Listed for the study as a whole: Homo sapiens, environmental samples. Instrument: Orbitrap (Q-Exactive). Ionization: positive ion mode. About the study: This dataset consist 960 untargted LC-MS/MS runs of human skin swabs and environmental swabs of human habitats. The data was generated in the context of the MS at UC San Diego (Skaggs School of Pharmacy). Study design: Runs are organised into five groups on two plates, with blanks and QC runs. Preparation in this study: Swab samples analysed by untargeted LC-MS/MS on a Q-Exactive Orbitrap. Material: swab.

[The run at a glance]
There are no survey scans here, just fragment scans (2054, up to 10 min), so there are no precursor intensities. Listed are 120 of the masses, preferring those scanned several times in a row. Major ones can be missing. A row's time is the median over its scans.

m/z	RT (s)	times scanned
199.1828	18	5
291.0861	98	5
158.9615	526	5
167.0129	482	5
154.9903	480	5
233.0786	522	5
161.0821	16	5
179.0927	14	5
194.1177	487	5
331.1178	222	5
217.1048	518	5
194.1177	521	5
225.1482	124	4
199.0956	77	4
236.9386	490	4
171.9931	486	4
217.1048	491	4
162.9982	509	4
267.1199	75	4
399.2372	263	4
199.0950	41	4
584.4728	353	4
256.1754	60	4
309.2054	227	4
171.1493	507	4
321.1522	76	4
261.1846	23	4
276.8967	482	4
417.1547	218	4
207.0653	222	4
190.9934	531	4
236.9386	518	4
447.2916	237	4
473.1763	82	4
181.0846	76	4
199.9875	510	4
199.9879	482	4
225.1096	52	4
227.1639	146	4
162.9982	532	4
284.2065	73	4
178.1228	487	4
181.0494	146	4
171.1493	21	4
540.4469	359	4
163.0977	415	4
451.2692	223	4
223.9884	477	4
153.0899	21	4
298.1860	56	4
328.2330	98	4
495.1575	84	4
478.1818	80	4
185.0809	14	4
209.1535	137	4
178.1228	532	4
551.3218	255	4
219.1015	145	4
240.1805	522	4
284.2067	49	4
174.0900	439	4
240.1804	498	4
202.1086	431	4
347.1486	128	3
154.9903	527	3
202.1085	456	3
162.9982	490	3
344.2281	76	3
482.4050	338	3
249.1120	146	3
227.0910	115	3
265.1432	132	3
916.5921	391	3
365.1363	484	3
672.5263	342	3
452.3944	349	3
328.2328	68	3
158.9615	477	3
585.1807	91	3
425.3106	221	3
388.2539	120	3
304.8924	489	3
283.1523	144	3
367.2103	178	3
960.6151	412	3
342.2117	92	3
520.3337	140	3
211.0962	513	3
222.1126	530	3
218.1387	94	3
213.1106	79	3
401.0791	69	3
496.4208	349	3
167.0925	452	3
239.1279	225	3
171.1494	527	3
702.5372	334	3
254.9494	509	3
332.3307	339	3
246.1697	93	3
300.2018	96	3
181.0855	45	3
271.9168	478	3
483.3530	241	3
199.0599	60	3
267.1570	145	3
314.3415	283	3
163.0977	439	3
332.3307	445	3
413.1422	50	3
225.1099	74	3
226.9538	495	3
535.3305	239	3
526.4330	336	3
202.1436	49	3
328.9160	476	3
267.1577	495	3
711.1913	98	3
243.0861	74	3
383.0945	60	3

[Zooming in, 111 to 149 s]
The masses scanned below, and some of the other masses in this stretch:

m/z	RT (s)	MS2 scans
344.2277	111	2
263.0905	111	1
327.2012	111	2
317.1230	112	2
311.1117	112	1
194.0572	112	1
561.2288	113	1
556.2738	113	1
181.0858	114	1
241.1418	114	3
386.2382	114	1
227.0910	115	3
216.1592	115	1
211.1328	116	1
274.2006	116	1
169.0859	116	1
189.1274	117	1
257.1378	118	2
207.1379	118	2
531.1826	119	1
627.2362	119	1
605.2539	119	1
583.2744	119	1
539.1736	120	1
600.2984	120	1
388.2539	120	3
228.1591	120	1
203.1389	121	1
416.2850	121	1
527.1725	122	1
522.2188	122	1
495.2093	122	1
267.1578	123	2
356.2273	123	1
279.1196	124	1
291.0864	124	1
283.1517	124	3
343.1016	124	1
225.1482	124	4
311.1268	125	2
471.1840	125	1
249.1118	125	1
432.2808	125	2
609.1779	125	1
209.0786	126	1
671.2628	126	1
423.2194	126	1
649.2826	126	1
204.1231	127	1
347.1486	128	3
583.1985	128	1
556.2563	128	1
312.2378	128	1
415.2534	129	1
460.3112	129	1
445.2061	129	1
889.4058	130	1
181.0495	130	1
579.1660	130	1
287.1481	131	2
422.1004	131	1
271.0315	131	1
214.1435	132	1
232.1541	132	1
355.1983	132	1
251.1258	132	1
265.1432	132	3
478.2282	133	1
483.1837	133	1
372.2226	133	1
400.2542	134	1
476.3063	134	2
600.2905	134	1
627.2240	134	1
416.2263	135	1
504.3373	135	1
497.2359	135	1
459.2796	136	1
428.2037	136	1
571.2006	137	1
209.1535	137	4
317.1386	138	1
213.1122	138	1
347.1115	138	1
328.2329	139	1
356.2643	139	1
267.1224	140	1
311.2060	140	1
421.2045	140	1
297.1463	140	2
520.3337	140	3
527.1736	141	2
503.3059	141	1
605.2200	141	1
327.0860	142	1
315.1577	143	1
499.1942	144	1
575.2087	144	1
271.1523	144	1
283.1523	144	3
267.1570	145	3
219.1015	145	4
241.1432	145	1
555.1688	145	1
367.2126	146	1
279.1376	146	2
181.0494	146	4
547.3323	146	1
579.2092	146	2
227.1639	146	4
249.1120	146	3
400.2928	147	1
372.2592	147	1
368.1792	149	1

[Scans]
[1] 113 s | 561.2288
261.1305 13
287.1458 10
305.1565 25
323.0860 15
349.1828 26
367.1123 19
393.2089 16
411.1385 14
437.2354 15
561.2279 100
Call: Tentative composition C20H43NaO14P+.
Assigned peaks: m/z 561.2279 C20H43NaO14P+ (precursor) | m/z 437.2354 C18H38NaO10+ (C2H5O4P lost) | m/z 411.1385 C14H29NaO10P+ (C6H14O4 lost) | m/z 393.2089 C16H34NaO9+ (C4H9O5P lost) | m/z 367.1123 C12H25NaO9P+ (C8H18O5 lost) | m/z 349.1828 C14H30NaO8+ | m/z 323.0860 C10H21NaO8P+ | m/z 305.1565 C12H26NaO7+ | m/z 287.1458 C12H24NaO6+ | m/z 261.1305 C10H22NaO6+

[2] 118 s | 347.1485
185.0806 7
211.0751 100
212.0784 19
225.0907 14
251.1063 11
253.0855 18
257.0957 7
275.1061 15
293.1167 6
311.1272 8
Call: [M+H]+ of C19H22O6; a weak lead is Oc1ccc2cc1-c1cc(ccc1O)CC(O)C(O)CC(O)C(O)C2 or something close to it.
Candidates for C19H22O6 [M+H]+, with the chance of each: 0.35 Oc1ccc2cc1-c1cc(ccc1O)CC(O)C(O)CC(O)C(O)C2 | 0.11 Oc1ccc2cc1-c1cc(ccc1O)CC(O)C(O)C(O)CC(O)C2 | 0.54 not listed
Assigned peaks: m/z 311.1272 C19H19O4+ (2 H2O lost) | m/z 293.1167 C19H17O3+ (3 H2O lost) | m/z 275.1061 C19H15O2+ | m/z 257.0957 C19H13O+ | m/z 253.0855 C16H13O3+ | m/z 251.1063 C17H15O2+ | m/z 225.0907 C15H13O2+ (C4H10O4 lost) | m/z 211.0751 C14H11O2+ (C5H12O4 lost) | m/z 185.0806 C9H13O4+ (C10H10O2 lost)

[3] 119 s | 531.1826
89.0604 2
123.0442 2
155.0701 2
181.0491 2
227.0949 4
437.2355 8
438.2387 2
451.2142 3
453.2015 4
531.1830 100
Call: Tentative composition C25H32NaO11+. This scan alone may not settle the call.

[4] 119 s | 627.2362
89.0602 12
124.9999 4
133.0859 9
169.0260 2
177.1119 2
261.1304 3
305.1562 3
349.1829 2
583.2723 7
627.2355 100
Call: By mass alone: 89.0602 C4H9O2+.

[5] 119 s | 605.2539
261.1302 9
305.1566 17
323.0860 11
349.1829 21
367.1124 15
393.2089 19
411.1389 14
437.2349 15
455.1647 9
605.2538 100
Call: Likely formula C22H47O15P ([M+Na]+, ion C22H47NaO15P+). Class: Organic phosphoric acids and derivatives. This ion alone may not settle the call.
Assigned peaks: m/z 605.2538 C22H47NaO15P+ (precursor) | m/z 455.1647 C16H33NaO11P+ (C6H14O4 lost) | m/z 437.2349 C18H38NaO10+ (C4H9O5P lost) | m/z 411.1389 C14H29NaO10P+ (C8H18O5 lost) | m/z 393.2089 C16H34NaO9+ | m/z 367.1124 C12H25NaO9P+ | m/z 349.1829 C14H30NaO8+ | m/z 323.0860 C10H21NaO8P+ | m/z 305.1566 C12H26NaO7+ | m/z 261.1302 C10H22NaO6+

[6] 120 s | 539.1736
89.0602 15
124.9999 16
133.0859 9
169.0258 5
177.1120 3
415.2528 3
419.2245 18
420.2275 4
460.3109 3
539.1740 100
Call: By mass alone: 89.0602 C4H9O2+.

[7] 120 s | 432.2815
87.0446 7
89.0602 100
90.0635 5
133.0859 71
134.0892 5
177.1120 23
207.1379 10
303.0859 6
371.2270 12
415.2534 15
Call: [M+NH4]+ of C18H38O10, probably Nonaethylene glycol, OCCOCCOCCOCCOCCOCCOCCOCCOCCO. Class: Organooxygen compounds.
Candidates for C18H38O10 [M+NH4]+, with the chance of each: 0.86 Nonaethylene glycol, OCCOCCOCCOCCOCCOCCOCCOCCOCCO | 0.14 not listed
Assigned peaks: m/z 415.2534 C18H39O10+ (NH3 lost) | m/z 371.2270 C16H35O9+ (*OCCOCCOCCOCCOCCOCCOCCOCCO) | m/z 207.1379 C13H19O2+ | m/z 177.1120 C8H17O4+ (*CCOCCOCCOCCO) | m/z 89.0602 C4H9O2+ (*CCOCCO) | m/z 87.0446 C4H7O2+

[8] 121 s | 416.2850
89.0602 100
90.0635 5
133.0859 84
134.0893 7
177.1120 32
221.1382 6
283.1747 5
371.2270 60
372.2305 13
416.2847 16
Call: Likely formula C18H38O9 ([M+NH4]+, ion C18H42NO9+). Class: Organooxygen compounds.
Candidates for C18H38O9 [M+NH4]+, with the chance of each: 0.41 3,6,9,12,15,18,21,24-octaoxahexacosan-1-ol, CCOCCOCCOCCOCCOCCOCCOCCOCCO | 0.59 not listed
Assigned peaks: m/z 416.2847 C18H42NO9+ (precursor) | m/z 371.2270 C16H35O9+ (C2H7N lost) | m/z 283.1747 C12H27O7+ (C6H15NO2 lost) | m/z 221.1382 C10H21O5+ | m/z 177.1120 C8H17O4+ | m/z 89.0602 C4H9O2+

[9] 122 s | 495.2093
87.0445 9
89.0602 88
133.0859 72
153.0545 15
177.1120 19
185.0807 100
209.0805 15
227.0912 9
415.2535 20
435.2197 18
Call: Losses from the precursor: SO3 to 415.2535. By mass alone: 153.0545 C8H9O3+, 89.0602 C4H9O2+, 87.0445 C4H7O2+.

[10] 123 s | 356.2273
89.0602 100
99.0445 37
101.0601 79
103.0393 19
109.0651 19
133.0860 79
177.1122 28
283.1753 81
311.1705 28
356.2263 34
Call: Likely formula C15H30O8 ([M+NH4]+, ion C15H34NO8+). This scan alone may not settle the call.
Assigned peaks: m/z 356.2263 C15H34NO8+ (precursor) | m/z 311.1705 C13H27O8+ (C2H7N lost) | m/z 283.1753 C12H27O7+ (C3H7NO lost) | m/z 177.1122 C8H17O4+ (C7H17NO4 lost) | m/z 109.0651 C7H9O+ | m/z 103.0393 C4H7O3+ | m/z 101.0601 C5H9O2+ | m/z 99.0445 C5H7O2+ | m/z 89.0602 C4H9O2+

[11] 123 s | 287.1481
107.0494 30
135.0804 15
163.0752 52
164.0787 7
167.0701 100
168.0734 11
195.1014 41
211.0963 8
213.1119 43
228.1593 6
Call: Likely formula C14H22O6 ([M+H]+, ion C14H23O6+).
Candidates for C14H22O6 [M+H]+, with the chance of each: 0.14 COc1cc(CCCO)cc(OC)c1OC(CO)CO | 0.86 not listed
Assigned peaks: m/z 213.1119 C11H17O4+ (C3H6O2 lost) | m/z 211.0963 C11H15O4+ (C3H8O2 lost) | m/z 195.1014 C11H15O3+ (C3H8O3 lost) | m/z 167.0701 C9H11O3+ (C5H12O3 lost) | m/z 135.0804 C9H11O+ (C5H12O5 lost) | m/z 107.0494 C7H7O+ (C7H16O5 lost)

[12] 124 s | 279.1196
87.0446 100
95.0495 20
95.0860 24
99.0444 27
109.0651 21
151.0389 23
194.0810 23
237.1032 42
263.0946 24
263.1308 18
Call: By mass alone: 109.0651 C7H9O+, 99.0444 C5H7O2+, 95.0860 C7H11+, 95.0495 C6H7O+, 87.0446 C4H7O2+.

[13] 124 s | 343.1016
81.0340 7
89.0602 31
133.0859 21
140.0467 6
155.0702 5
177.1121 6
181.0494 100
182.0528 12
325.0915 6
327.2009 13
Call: [M+H-H2O]+ of C15H20O10; a weak lead is COc1cc(C(=O)OCC2OC(O)C(O)C(O)C2O)cc(OC)c1O or something close to it.
Candidates for C15H20O10 [M+H-H2O]+, with the chance of each: 0.38 COc1cc(C(=O)OCC2OC(O)C(O)C(O)C2O)cc(OC)c1O | 0.09 Benzoic acid + 1O, 2MeO, O-Hex, COc1cc(C(=O)OC2OC(CO)C(O)C(O)C2O)cc(OC)c1O | 0.53 not listed
Assigned peaks: m/z 325.0915 C15H17O8+ (H2O lost) | m/z 181.0494 C9H9O4+ (C6H10O5 lost) | m/z 155.0702 C8H11O3+ (C7H8O6 lost) | m/z 89.0602 C4H9O2+ | m/z 81.0340 C5H5O+

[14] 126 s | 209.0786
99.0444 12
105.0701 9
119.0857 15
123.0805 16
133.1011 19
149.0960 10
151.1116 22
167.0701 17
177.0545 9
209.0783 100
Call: By mass alone: 123.0805 C8H11O+, 99.0444 C5H7O2+.

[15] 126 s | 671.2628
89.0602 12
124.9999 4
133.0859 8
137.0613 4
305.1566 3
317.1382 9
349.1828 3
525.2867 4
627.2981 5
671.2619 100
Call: By mass alone: 89.0602 C4H9O2+.

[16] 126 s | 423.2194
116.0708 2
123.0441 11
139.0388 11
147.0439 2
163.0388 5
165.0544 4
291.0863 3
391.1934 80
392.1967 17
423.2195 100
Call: Tentative composition C17H36NaO10+. This ion alone may not settle the call.
Assigned peaks: m/z 423.2195 C17H36NaO10+ (precursor) | m/z 391.1934 C16H32NaO9+ (CH4O lost) | m/z 165.0544 C9H9O3+ | m/z 163.0388 C9H7O3+ | m/z 139.0388 C7H7O3+ | m/z 123.0441 C7H7O2+

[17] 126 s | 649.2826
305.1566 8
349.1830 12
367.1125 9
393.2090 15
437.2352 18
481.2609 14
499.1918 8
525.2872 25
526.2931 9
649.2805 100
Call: Tentative composition C24H51NaO16P+. This ion alone may not settle the call.
Assigned peaks: m/z 649.2805 C24H51NaO16P+ (precursor) | m/z 525.2872 C22H46NaO12+ (C2H5O4P lost) | m/z 499.1918 C18H37NaO12P+ (C6H14O4 lost) | m/z 481.2609 C20H42NaO11+ (C4H9O5P lost) | m/z 437.2352 C18H38NaO10+ | m/z 393.2090 C16H34NaO9+ | m/z 367.1125 C12H25NaO9P+ | m/z 349.1830 C14H30NaO8+ | m/z 305.1566 C12H26NaO7+

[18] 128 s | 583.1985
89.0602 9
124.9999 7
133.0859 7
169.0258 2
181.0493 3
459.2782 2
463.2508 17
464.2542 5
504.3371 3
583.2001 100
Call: By mass alone: 89.0602 C4H9O2+.

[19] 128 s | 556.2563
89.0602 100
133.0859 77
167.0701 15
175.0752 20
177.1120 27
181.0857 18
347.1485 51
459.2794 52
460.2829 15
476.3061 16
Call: By mass alone: 89.0602 C4H9O2+.

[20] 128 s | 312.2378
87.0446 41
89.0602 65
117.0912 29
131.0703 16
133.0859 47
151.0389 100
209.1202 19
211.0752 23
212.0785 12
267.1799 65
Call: Likely formula C14H30O6 ([M+NH4]+, ion C14H34NO6+).
Assigned peaks: m/z 267.1799 C12H27O6+ (C2H7N lost) | m/z 131.0703 C6H11O3+ | m/z 117.0912 C6H13O2+ | m/z 89.0602 C4H9O2+ | m/z 87.0446 C4H7O2+

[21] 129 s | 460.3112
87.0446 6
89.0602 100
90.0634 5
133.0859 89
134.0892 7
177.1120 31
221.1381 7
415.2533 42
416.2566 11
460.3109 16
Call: Tentatively PEG-10EO, CCOCCOCCOCCOCCOCCOCCOCCOCCOCCO (C20H42O10, [M+NH4]+). Class: Organooxygen compounds.
Candidates for C20H42O10 [M+NH4]+, with the chance of each: 0.55 PEG-10EO, CCOCCOCCOCCOCCOCCOCCOCCOCCOCCO | 0.45 not listed
Assigned peaks: m/z 460.3109 C20H46NO10+ (precursor) | m/z 415.2533 C18H39O10+ (C2H7N lost) | m/z 221.1381 C10H21O5+ | m/z 177.1120 C8H17O4+ | m/z 89.0602 C4H9O2+ | m/z 87.0446 C4H7O2+

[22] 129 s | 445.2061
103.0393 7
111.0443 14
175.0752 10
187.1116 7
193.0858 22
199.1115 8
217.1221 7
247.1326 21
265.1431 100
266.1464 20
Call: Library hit: CC(C=CC1(O)C2(C)COC1(C)CC(OC1OC(CO)C(O)C(O)C1O)C2)=CC(=O)O; C21H32O10; [M+H]+. No standard was run, so an isomer is possible. Belongs to Prenol lipids.
Assigned peaks: m/z 265.1431 C15H21O4+ (C6H12O6 lost) | m/z 247.1326 C15H19O3+ (C6H14O7 lost) | m/z 217.1221 C14H17O2+ | m/z 199.1115 C14H15O+ | m/z 193.0858 C11H13O3+ | m/z 187.1116 C13H15O+ | m/z 175.0752 C11H11O2+ | m/z 111.0443 C6H7O2+

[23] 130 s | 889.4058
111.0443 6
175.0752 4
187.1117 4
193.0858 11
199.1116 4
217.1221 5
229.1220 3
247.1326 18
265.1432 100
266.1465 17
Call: Comes out with scan 22, and together they fit one molecule, C21H32O10, as [M+H]+ there and [2M+H]+ here. The ion is then C42H65O20+.
Assigned peaks: m/z 265.1432 C15H21O4+ | m/z 247.1326 C15H19O3+ | m/z 217.1221 C14H17O2+ | m/z 199.1116 C14H15O+ | m/z 193.0858 C11H13O3+ | m/z 111.0443 C6H7O2+

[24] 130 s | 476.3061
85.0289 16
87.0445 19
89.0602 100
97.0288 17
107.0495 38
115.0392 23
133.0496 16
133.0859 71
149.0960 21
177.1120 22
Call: [M+NH4]+ of C20H42O11, probably decaethylene glycol, OCCOCCOCCOCCOCCOCCOCCOCCOCCOCCO.
Candidates for C20H42O11 [M+NH4]+, with the chance of each: 0.83 decaethylene glycol, OCCOCCOCCOCCOCCOCCOCCOCCOCCOCCO | 0.17 not listed
Assigned peaks: m/z 177.1120 C8H17O4+ (*CCOCCOCCOCCO) | m/z 149.0960 C10H13O+ | m/z 133.0496 C5H9O4+ | m/z 115.0392 C5H7O3+ | m/z 107.0495 C7H7O+ | m/z 97.0288 C5H5O2+ | m/z 89.0602 C4H9O2+ (*CCOCCO) | m/z 87.0445 C4H7O2+ | m/z 85.0289 C4H5O2+

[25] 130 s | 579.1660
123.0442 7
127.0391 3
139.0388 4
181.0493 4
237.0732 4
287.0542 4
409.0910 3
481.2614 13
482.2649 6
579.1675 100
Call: Tentative composition C25H32NaO14+.
Candidates for C25H32O14 [M+Na]+, with the chance of each: 0.12 COc1cc(C(O)C(O)CO)ccc1OC1OC(COC(=O)c2cc(OC)c(O)c(OC)c2)C(O)C(O)C1O (in silico) | 0.88 not listed
Assigned peaks: m/z 579.1675 C25H32NaO14+ (precursor) | m/z 409.0910 C22H17O8+ | m/z 287.0542 C15H11O6+ | m/z 237.0732 C10H14NaO5+ | m/z 181.0493 C9H9O4+ | m/z 139.0388 C7H7O3+ | m/z 127.0391 C6H7O3+ | m/z 123.0442 C7H7O2+

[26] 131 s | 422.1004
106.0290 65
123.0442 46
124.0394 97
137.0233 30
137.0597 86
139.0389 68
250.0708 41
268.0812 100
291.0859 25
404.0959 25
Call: By mass alone: 139.0389 C7H7O3+, 124.0394 C6H6NO2+, 123.0442 C7H7O2+. Ranked ion formulas (unconfirmed): C20H21ClNO7+, score 0.20.

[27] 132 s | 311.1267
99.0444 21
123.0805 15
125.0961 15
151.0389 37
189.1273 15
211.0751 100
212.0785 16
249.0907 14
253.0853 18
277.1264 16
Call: This mass peaks at the same time as that of scan 2, and the two masses fit one molecule, C19H22O6, as [M+H]+ there and [M+H-2H2O]+ here. From this scan alone: By mass alone: 125.0961 C8H13O+, 123.0805 C8H11O+, 99.0444 C5H7O2+. Ranked ion formulas (unconfirmed): C11H23N2O6S+, score 0.31; C19H19O4+, score 0.26.

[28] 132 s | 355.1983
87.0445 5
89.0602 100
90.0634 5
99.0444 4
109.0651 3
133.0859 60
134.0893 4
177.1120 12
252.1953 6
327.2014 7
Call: By mass alone: 89.0602 C4H9O2+, 87.0445 C4H7O2+.

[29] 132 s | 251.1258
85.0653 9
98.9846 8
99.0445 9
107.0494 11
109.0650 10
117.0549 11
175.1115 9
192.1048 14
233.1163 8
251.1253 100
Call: Likely formula C12H20O4 ([M+Na]+, ion C12H20NaO4+).
Assigned peaks: m/z 251.1253 C12H20NaO4+ (precursor) | m/z 175.1115 C12H15O+ | m/z 117.0549 C5H9O3+ (C7H11NaO lost) | m/z 109.0650 C7H9O+ (C5H11NaO3 lost) | m/z 107.0494 C7H7O+ | m/z 99.0445 C5H7O2+ (C7H13NaO2 lost) | m/z 85.0653 C5H9O+ (C7H11NaO3 lost)

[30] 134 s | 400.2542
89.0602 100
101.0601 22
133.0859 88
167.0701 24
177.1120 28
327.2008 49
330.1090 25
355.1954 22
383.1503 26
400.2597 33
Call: Likely formula C17H34O9 ([M+NH4]+, ion C17H38NO9+). This scan alone may not settle the call.
Candidates for C17H34O9 [M+NH4]+, with the chance of each: 0.19 CCOC(=O)CCOCCOCCOCCOCCOCCOCCO | 0.04 OCCOCCOCCOCCOCCOCCOCC1COCCO1 (in silico) | 0.77 not listed
Assigned peaks: m/z 355.1954 C15H31O9+ (C2H7N lost) | m/z 327.2008 C14H31O8+ (C3H7NO lost) | m/z 177.1120 C8H17O4+ | m/z 167.0701 C9H11O3+ | m/z 101.0601 C5H9O2+ | m/z 89.0602 C4H9O2+

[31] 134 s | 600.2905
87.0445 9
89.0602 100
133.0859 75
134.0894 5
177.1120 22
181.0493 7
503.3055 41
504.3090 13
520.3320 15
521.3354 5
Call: Tentatively O=S(=O)(O)OCCOCCOCCOCCOCCOCCOCCOCCOCCOCCOCCO (C22H46O15S, [M+NH4]+).
Candidates for C22H46O15S [M+NH4]+, with the chance of each: 0.66 O=S(=O)(O)OCCOCCOCCOCCOCCOCCOCCOCCOCCOCCOCCO | 0.34 not listed
Assigned peaks: m/z 503.3055 C22H47O12+ (H3NO3S lost) | m/z 181.0493 C9H9O4+ | m/z 177.1120 C8H17O4+ | m/z 89.0602 C4H9O2+ | m/z 87.0445 C4H7O2+

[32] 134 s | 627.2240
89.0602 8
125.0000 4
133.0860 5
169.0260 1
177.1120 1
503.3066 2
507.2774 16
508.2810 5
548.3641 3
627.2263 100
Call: By mass alone: 89.0602 C4H9O2+.

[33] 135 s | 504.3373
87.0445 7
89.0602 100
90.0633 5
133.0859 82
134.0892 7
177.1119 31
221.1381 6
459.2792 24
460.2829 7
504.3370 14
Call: Tentatively CCOCCOCCOCCOCCOCCOCCOCCOCCOCCOCCO (C22H46O11, [M+NH4]+). Class: Organooxygen compounds.
Candidates for C22H46O11 [M+NH4]+, with the chance of each: 0.64 CCOCCOCCOCCOCCOCCOCCOCCOCCOCCOCCO | 0.03 OCCOCCOCCOCCOCCCCOCCOCCOCCOCCOCCO | 0.33 not listed
Assigned peaks: m/z 504.3370 C22H50NO11+ (precursor) | m/z 459.2792 C20H43O11+ (C2H7N lost) | m/z 221.1381 C10H21O5+ | m/z 177.1119 C8H17O4+ | m/z 89.0602 C4H9O2+ | m/z 87.0445 C4H7O2+

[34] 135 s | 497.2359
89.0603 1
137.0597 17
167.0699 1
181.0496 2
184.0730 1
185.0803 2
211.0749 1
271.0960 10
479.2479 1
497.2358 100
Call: Appears at about the same time as scan 24, and together they fit one molecule, C20H42O11, as [M+NH4]+ there and [M+K]+ here. That would make the ion C20H42KO11+.
Assigned peaks: m/z 497.2358 C20H42KO11+ (precursor) | m/z 211.0749 C14H11O2+ | m/z 185.0803 C9H13O4+ | m/z 181.0496 C9H9O4+ | m/z 167.0699 C9H11O3+ | m/z 137.0597 C8H9O2+ | m/z 89.0603 C4H9O2+

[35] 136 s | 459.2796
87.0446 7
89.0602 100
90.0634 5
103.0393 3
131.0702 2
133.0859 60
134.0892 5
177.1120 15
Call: Elutes with scan 24, and the two masses fit one molecule, C20H42O11, as [M+NH4]+ there and [M+H]+ here. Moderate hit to decaethylene glycol, OCCOCCOCCOCCOCCOCCOCCOCCOCCOCCO; C20H42O11 as [M+H]+. The formula is firmer than the structure. Class: Organic oxygen compounds > Organooxygen compounds.
Assigned peaks: m/z 177.1120 C8H17O4+ | m/z 131.0702 C6H11O3+ | m/z 89.0602 C4H9O2+ | m/z 87.0446 C4H7O2+

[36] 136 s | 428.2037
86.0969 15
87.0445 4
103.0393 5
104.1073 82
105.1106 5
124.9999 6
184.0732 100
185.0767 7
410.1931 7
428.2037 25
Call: Probably LPC 9:1;O2, C17H34NO9P, as [M+H]+.
Assigned peaks: m/z 428.2037 C17H35NO9P+ (precursor) | m/z 410.1931 C17H33NO8P+ (H2O lost) | m/z 184.0732 C5H15NO4P+ | m/z 124.9999 C2H6O4P+ | m/z 104.1073 C5H14NO+ | m/z 103.0393 C4H7O3+ | m/z 87.0445 C4H7O2+ | m/z 86.0969 C5H12N+

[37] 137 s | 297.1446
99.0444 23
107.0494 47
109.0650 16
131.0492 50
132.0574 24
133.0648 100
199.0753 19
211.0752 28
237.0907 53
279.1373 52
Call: By mass alone: 109.0650 C7H9O+, 107.0494 C7H7O+, 99.0444 C5H7O2+.

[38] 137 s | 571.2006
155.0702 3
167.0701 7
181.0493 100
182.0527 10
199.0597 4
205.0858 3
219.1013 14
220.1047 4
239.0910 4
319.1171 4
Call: Likely formula C26H34O14 ([M+H]+, ion C26H35O14+).
Assigned peaks: m/z 219.1013 C13H15O3+ | m/z 181.0493 C9H9O4+ | m/z 167.0701 C9H11O3+

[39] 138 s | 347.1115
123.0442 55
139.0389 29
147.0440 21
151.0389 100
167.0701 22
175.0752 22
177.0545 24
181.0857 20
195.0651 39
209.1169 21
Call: Likely formula C18H18O7 ([M+H]+, ion C18H19O7+).
Assigned peaks: m/z 195.0651 C10H11O4+ (C8H8O3 lost) | m/z 181.0857 C10H13O3+ (C8H6O4 lost) | m/z 177.0545 C10H9O3+ (C8H10O4 lost) | m/z 175.0752 C11H11O2+ (C7H8O5 lost) | m/z 167.0701 C9H11O3+ (C9H8O4 lost) | m/z 151.0389 C8H7O3+ (C10H12O4 lost) | m/z 147.0440 C9H7O2+ | m/z 139.0389 C7H7O3+ | m/z 123.0442 C7H7O2+

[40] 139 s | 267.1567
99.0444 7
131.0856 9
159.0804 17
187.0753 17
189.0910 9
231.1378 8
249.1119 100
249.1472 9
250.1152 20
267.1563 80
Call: Tentative composition C13H24NaO4+. This spectrum alone may not be enough to confirm it.

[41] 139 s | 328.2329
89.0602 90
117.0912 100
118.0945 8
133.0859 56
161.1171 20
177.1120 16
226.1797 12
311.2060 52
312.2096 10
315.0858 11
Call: [M+NH4]+ of C14H30O7, probably CCOCCOCCOCCOCCOCCOCCO. Class: Organooxygen compounds.
Candidates for C14H30O7 [M+NH4]+, with the chance of each: 0.71 CCOCCOCCOCCOCCOCCOCCO | 0.29 not listed
Assigned peaks: m/z 311.2060 C14H31O7+ (NH3 lost) | m/z 226.1797 C13H24NO2+ | m/z 177.1120 C8H17O4+ | m/z 161.1171 C8H17O3+ (*CCOCCOCCOCC) | m/z 117.0912 C6H13O2+ (*CCOCCOCC) | m/z 89.0602 C4H9O2+

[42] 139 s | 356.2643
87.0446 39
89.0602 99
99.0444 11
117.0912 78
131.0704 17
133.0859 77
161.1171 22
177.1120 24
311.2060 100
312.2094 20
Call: Likely formula C16H34O7 ([M+NH4]+, ion C16H38NO7+). Class: Organooxygen compounds.
Assigned peaks: m/z 311.2060 C14H31O7+ (C2H7N lost) | m/z 177.1120 C8H17O4+ | m/z 161.1171 C8H17O3+ | m/z 131.0704 C6H11O3+ | m/z 117.0912 C6H13O2+ | m/z 99.0444 C5H7O2+ | m/z 89.0602 C4H9O2+ | m/z 87.0446 C4H7O2+

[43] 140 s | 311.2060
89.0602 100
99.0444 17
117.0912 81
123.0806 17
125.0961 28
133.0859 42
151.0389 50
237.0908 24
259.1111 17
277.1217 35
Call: Elutes with scan 41, and together they fit one molecule, C14H30O7, as [M+NH4]+ there and [M+H]+ here. That would make the ion C14H31O7+.
Assigned peaks: m/z 125.0961 C8H13O+ | m/z 123.0806 C8H11O+ | m/z 117.0912 C6H13O2+ (C8H18O5 lost) | m/z 99.0444 C5H7O2+ | m/z 89.0602 C4H9O2+

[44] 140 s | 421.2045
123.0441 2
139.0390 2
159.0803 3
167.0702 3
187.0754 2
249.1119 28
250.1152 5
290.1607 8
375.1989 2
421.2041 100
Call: Likely formula C17H34O10 ([M+Na]+, ion C17H34NaO10+). This ion alone may not settle the call.
Assigned peaks: m/z 421.2041 C17H34NaO10+ (precursor) | m/z 375.1989 C16H32NaO8+ (CH2O2 lost) | m/z 249.1119 C14H17O4+ | m/z 187.0754 C12H11O2+ | m/z 167.0702 C9H11O3+ | m/z 159.0803 C11H11O+ | m/z 139.0390 C7H7O3+ | m/z 123.0441 C7H7O2+

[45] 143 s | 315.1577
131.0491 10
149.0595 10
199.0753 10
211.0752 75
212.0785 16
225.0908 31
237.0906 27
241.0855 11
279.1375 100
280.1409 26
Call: [M+H]+ of C19H22O4; a weak lead is Oc1ccc2cc1Oc1ccc(cc1)CCC(O)CC(O)CC2 or something close to it.
Candidates for C19H22O4 [M+H]+, with the chance of each: 0.28 Oc1ccc2cc1Oc1ccc(cc1)CCC(O)CC(O)CC2 | 0.04 Oc1ccc2cc1Oc1ccc(cc1)CCCCC(O)C(O)C2 (in silico) | 0.04 Oc1ccc2cc1Oc1ccc(cc1)C(O)CCCC(O)CC2 | 0.03 Oc1ccc2cc1Oc1ccc(cc1)C(O)CC(O)CCCC2 | 0.61 not listed
Assigned peaks: m/z 279.1375 C19H19O2+ (2 H2O lost) | m/z 241.0855 C15H13O3+ (C4H10O lost) | m/z 237.0906 C16H13O2+ | m/z 225.0908 C15H13O2+ (C4H10O2 lost) | m/z 211.0752 C14H11O2+ (C5H12O2 lost) | m/z 199.0753 C13H11O2+ (C6H12O2 lost) | m/z 149.0595 C9H9O2+ (C10H14O2 lost) | m/z 131.0491 C9H7O+ (C10H16O3 lost)

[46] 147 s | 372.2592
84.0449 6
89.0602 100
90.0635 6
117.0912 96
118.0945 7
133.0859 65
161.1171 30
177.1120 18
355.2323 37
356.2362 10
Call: [M+NH4]+ of C16H34O8, probably CCOCCOCCOCCOCCOCCOCCOCCO. Class: Organooxygen compounds.
Candidates for C16H34O8 [M+NH4]+, with the chance of each: 0.71 CCOCCOCCOCCOCCOCCOCCOCCO | 0.29 not listed
Assigned peaks: m/z 355.2323 C16H35O8+ (NH3 lost) | m/z 177.1120 C8H17O4+ | m/z 161.1171 C8H17O3+ (*CCOCCOCCOCC) | m/z 117.0912 C6H13O2+ (*CCOCCOCC) | m/z 89.0602 C4H9O2+

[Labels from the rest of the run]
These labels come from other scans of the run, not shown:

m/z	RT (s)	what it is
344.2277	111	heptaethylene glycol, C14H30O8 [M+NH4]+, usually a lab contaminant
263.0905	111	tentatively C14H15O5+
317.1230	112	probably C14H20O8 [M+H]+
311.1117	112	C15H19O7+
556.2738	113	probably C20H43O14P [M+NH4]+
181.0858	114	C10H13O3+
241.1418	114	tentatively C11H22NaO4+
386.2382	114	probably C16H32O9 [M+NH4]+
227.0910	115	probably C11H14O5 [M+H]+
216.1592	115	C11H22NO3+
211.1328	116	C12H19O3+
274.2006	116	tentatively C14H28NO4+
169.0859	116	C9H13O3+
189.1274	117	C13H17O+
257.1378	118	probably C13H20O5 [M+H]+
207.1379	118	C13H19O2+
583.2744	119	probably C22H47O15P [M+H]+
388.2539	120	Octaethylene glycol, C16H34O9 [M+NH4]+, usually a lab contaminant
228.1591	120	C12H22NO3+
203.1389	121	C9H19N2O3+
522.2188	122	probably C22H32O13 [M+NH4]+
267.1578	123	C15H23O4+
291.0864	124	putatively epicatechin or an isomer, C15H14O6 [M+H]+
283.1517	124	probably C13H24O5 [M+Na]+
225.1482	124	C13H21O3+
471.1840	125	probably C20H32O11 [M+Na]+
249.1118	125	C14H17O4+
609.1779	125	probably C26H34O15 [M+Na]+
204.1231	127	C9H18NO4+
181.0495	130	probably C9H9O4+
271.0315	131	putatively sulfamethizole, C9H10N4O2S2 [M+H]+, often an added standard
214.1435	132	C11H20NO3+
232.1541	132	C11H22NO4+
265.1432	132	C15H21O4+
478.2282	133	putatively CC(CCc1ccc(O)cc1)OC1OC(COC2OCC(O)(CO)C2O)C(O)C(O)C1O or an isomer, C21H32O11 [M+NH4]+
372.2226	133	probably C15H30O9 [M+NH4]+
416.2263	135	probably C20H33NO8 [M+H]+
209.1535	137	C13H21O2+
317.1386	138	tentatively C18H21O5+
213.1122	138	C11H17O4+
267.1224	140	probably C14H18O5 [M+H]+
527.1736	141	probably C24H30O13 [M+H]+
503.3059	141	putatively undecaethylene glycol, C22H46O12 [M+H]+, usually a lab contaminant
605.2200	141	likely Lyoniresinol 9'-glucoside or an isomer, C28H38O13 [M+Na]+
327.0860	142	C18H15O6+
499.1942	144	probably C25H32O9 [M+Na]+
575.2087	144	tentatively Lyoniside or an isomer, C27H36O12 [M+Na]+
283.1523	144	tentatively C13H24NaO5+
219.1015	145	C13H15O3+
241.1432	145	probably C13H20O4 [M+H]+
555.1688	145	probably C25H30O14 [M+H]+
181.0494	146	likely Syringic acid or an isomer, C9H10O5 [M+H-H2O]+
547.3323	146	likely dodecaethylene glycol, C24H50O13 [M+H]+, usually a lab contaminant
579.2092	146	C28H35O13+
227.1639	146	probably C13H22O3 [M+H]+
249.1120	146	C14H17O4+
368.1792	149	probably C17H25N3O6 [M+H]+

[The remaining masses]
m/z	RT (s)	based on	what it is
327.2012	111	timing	probably [M+H]+ of the molecule that gives 344.2277 (heptaethylene glycol), usually a lab contaminant
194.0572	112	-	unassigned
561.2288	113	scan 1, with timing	probably [M+Na]+ of the molecule that gives 556.2738 (C20H43O14P)
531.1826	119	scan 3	tentatively C25H32NaO11+
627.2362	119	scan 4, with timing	probably [M+2Na-H]+ of the molecule that gives 605.2539 (C22H47O15P)
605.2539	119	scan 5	probably C22H47O15P [M+Na]+
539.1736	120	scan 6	unassigned
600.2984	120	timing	probably [M+NH4]+ of the molecule that gives 605.2539 (C22H47O15P)
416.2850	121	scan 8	probably C18H38O9 [M+NH4]+, in a PEG-type series, so probably a contaminant
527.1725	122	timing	probably [M+Na]+ of the molecule that gives 522.2188 (C22H32O13)
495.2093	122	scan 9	unassigned
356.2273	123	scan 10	probably C15H30O8 [M+NH4]+
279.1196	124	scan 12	unassigned
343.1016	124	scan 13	tentatively COc1cc(C(=O)OCC2OC(O)C(O)C(O)C2O)cc(OC)c1O or an isomer, C15H20O10 [M+H-H2O]+
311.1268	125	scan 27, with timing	probably [M+H-2H2O]+ of the molecule that gives 347.1486 (tentatively Oc1ccc2cc1-c1cc(ccc1O)CC(O)C(O)CC(O)C(O)C2 or an isomer)
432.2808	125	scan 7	likely Nonaethylene glycol, C18H38O10 [M+NH4]+, usually a lab contaminant
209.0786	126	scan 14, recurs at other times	unassigned (perhaps background, or a peak's tail)
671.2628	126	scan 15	unassigned
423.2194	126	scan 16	tentatively C17H36NaO10+
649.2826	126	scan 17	tentatively C24H51NaO16P+
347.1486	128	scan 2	tentatively Oc1ccc2cc1-c1cc(ccc1O)CC(O)C(O)CC(O)C(O)C2 or an isomer, C19H22O6 [M+H]+
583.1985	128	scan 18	unassigned
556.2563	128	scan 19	unassigned
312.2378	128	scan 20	probably C14H30O6 [M+NH4]+
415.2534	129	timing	probably [M+H]+ of the molecule that gives 432.2808 (likely Nonaethylene glycol), usually a lab contaminant
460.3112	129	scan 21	tentatively PEG-10EO, C20H42O10 [M+NH4]+, usually a lab contaminant
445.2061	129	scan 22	putatively CC(C=CC1(O)C2(C)COC1(C)CC(OC1OC(CO)C(O)C(O)C1O)C2)=CC(=O)O or an isomer, C21H32O10 [M+H]+
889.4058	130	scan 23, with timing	probably [2M+H]+ of the molecule that gives 445.2061 (C21H32O10)
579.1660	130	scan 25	tentatively C25H32NaO14+
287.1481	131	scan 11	probably C14H22O6 [M+H]+
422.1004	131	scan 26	unassigned
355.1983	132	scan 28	unassigned
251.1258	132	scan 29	probably C12H20O4 [M+Na]+
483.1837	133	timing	probably [M+Na]+ of the molecule that gives 478.2282 (C21H32O11)
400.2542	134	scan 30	probably C17H34O9 [M+NH4]+
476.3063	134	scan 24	likely decaethylene glycol, C20H42O11 [M+NH4]+, usually a lab contaminant
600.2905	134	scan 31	tentatively O=S(=O)(O)OCCOCCOCCOCCOCCOCCOCCOCCOCCOCCOCCO, C22H46O15S [M+NH4]+, usually a lab contaminant
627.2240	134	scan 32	unassigned
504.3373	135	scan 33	tentatively CCOCCOCCOCCOCCOCCOCCOCCOCCOCCOCCO, C22H46O11 [M+NH4]+, usually a lab contaminant
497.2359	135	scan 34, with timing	probably [M+K]+ of the molecule that gives 476.3063 (likely decaethylene glycol), usually a lab contaminant
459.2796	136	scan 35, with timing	probably [M+H]+ of the molecule that gives 476.3063 (likely decaethylene glycol), usually a lab contaminant
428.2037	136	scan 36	likely LPC 9:1;O2, C17H34NO9P [M+H]+
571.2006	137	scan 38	probably C26H34O14 [M+H]+
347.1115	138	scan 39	probably C18H18O7 [M+H]+
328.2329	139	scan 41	likely CCOCCOCCOCCOCCOCCOCCO, C14H30O7 [M+NH4]+, usually a lab contaminant
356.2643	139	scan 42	probably C16H34O7 [M+NH4]+
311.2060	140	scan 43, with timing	probably [M+H]+ of the molecule that gives 328.2329 (likely CCOCCOCCOCCOCCOCCOCCO), usually a lab contaminant
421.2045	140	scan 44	probably C17H34O10 [M+Na]+
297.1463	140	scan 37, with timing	probably [M+H-H2O]+ of the molecule that gives 315.1577 (tentatively Oc1ccc2cc1Oc1ccc(cc1)CCC(O)CC(O)CC2 or an isomer)
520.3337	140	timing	probably [M+NH4]+ of the molecule that gives 503.3059 (putatively undecaethylene glycol), usually a lab contaminant
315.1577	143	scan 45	tentatively Oc1ccc2cc1Oc1ccc(cc1)CCC(O)CC(O)CC2 or an isomer, C19H22O4 [M+H]+
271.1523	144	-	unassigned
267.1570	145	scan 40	tentatively C13H24NaO4+
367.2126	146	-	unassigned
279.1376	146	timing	probably [M+H-2H2O]+ of the molecule that gives 315.1577 (tentatively Oc1ccc2cc1Oc1ccc(cc1)CCC(O)CC(O)CC2 or an isomer)
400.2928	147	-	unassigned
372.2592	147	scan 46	likely CCOCCOCCOCCOCCOCCOCCOCCO, C16H34O8 [M+NH4]+, usually a lab contaminant

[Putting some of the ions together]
- At 111 s, 2 masses probably come from one molecule, heptaethylene glycol (C14H30O8), usually a lab contaminant: 344.2277 [M+NH4]+ and 327.2012 [M+H]+.
- At 113 s, 2 masses probably come from one molecule, C20H43O14P: 556.2738 [M+NH4]+ and 561.2288 [M+Na]+.
- At 119 s, 3 masses probably come from one molecule, C22H47O15P: 605.2539 [M+Na]+, 600.2984 [M+NH4]+ and 627.2362 [M+2Na-H]+.
- At 122 s, 2 masses probably come from one molecule, C22H32O13: 522.2188 [M+NH4]+ and 527.1725 [M+Na]+.
- At 125 s, 2 masses probably come from one molecule, likely Nonaethylene glycol (C18H38O10), usually a lab contaminant: 432.2808 [M+NH4]+ and 415.2534 [M+H]+.
- At 128 s, 2 masses probably come from one molecule, tentatively Oc1ccc2cc1-c1cc(ccc1O)CC(O)C(O)CC(O)C(O)C2 or an isomer (C19H22O6): 347.1486 [M+H]+ and 311.1268 [M+H-2H2O]+.
- At 129 s, 2 masses probably come from one molecule, putatively CC(C=CC1(O)C2(C)COC1(C)CC(OC1OC(CO)C(O)C(O)C1O)C2)=CC(=O)O or an isomer (C21H32O10): 445.2061 [M+H]+ and 889.4058 [2M+H]+.
- At 133 s, 2 masses probably come from one molecule, putatively CC(CCc1ccc(O)cc1)OC1OC(COC2OCC(O)(CO)C2O)C(O)C(O)C1O or an isomer (C21H32O11): 478.2282 [M+NH4]+ and 483.1837 [M+Na]+.
- At 134 s, 3 masses probably come from one molecule, likely decaethylene glycol (C20H42O11), usually a lab contaminant: 476.3063 [M+NH4]+, 459.2796 [M+H]+ and 497.2359 [M+K]+.
- At 139 s, 2 masses probably come from one molecule, likely CCOCCOCCOCCOCCOCCOCCO (C14H30O7), usually a lab contaminant: 328.2329 [M+NH4]+ and 311.2060 [M+H]+.
- At 141 s, 2 masses probably come from one molecule, putatively undecaethylene glycol (C22H46O12), usually a lab contaminant: 503.3059 [M+H]+ and 520.3337 [M+NH4]+.
- At 143 s, 3 masses probably come from one molecule, tentatively Oc1ccc2cc1Oc1ccc(cc1)CCC(O)CC(O)CC2 or an isomer (C19H22O4): 315.1577 [M+H]+, 297.1463 [M+H-H2O]+ and 279.1376 [M+H-2H2O]+.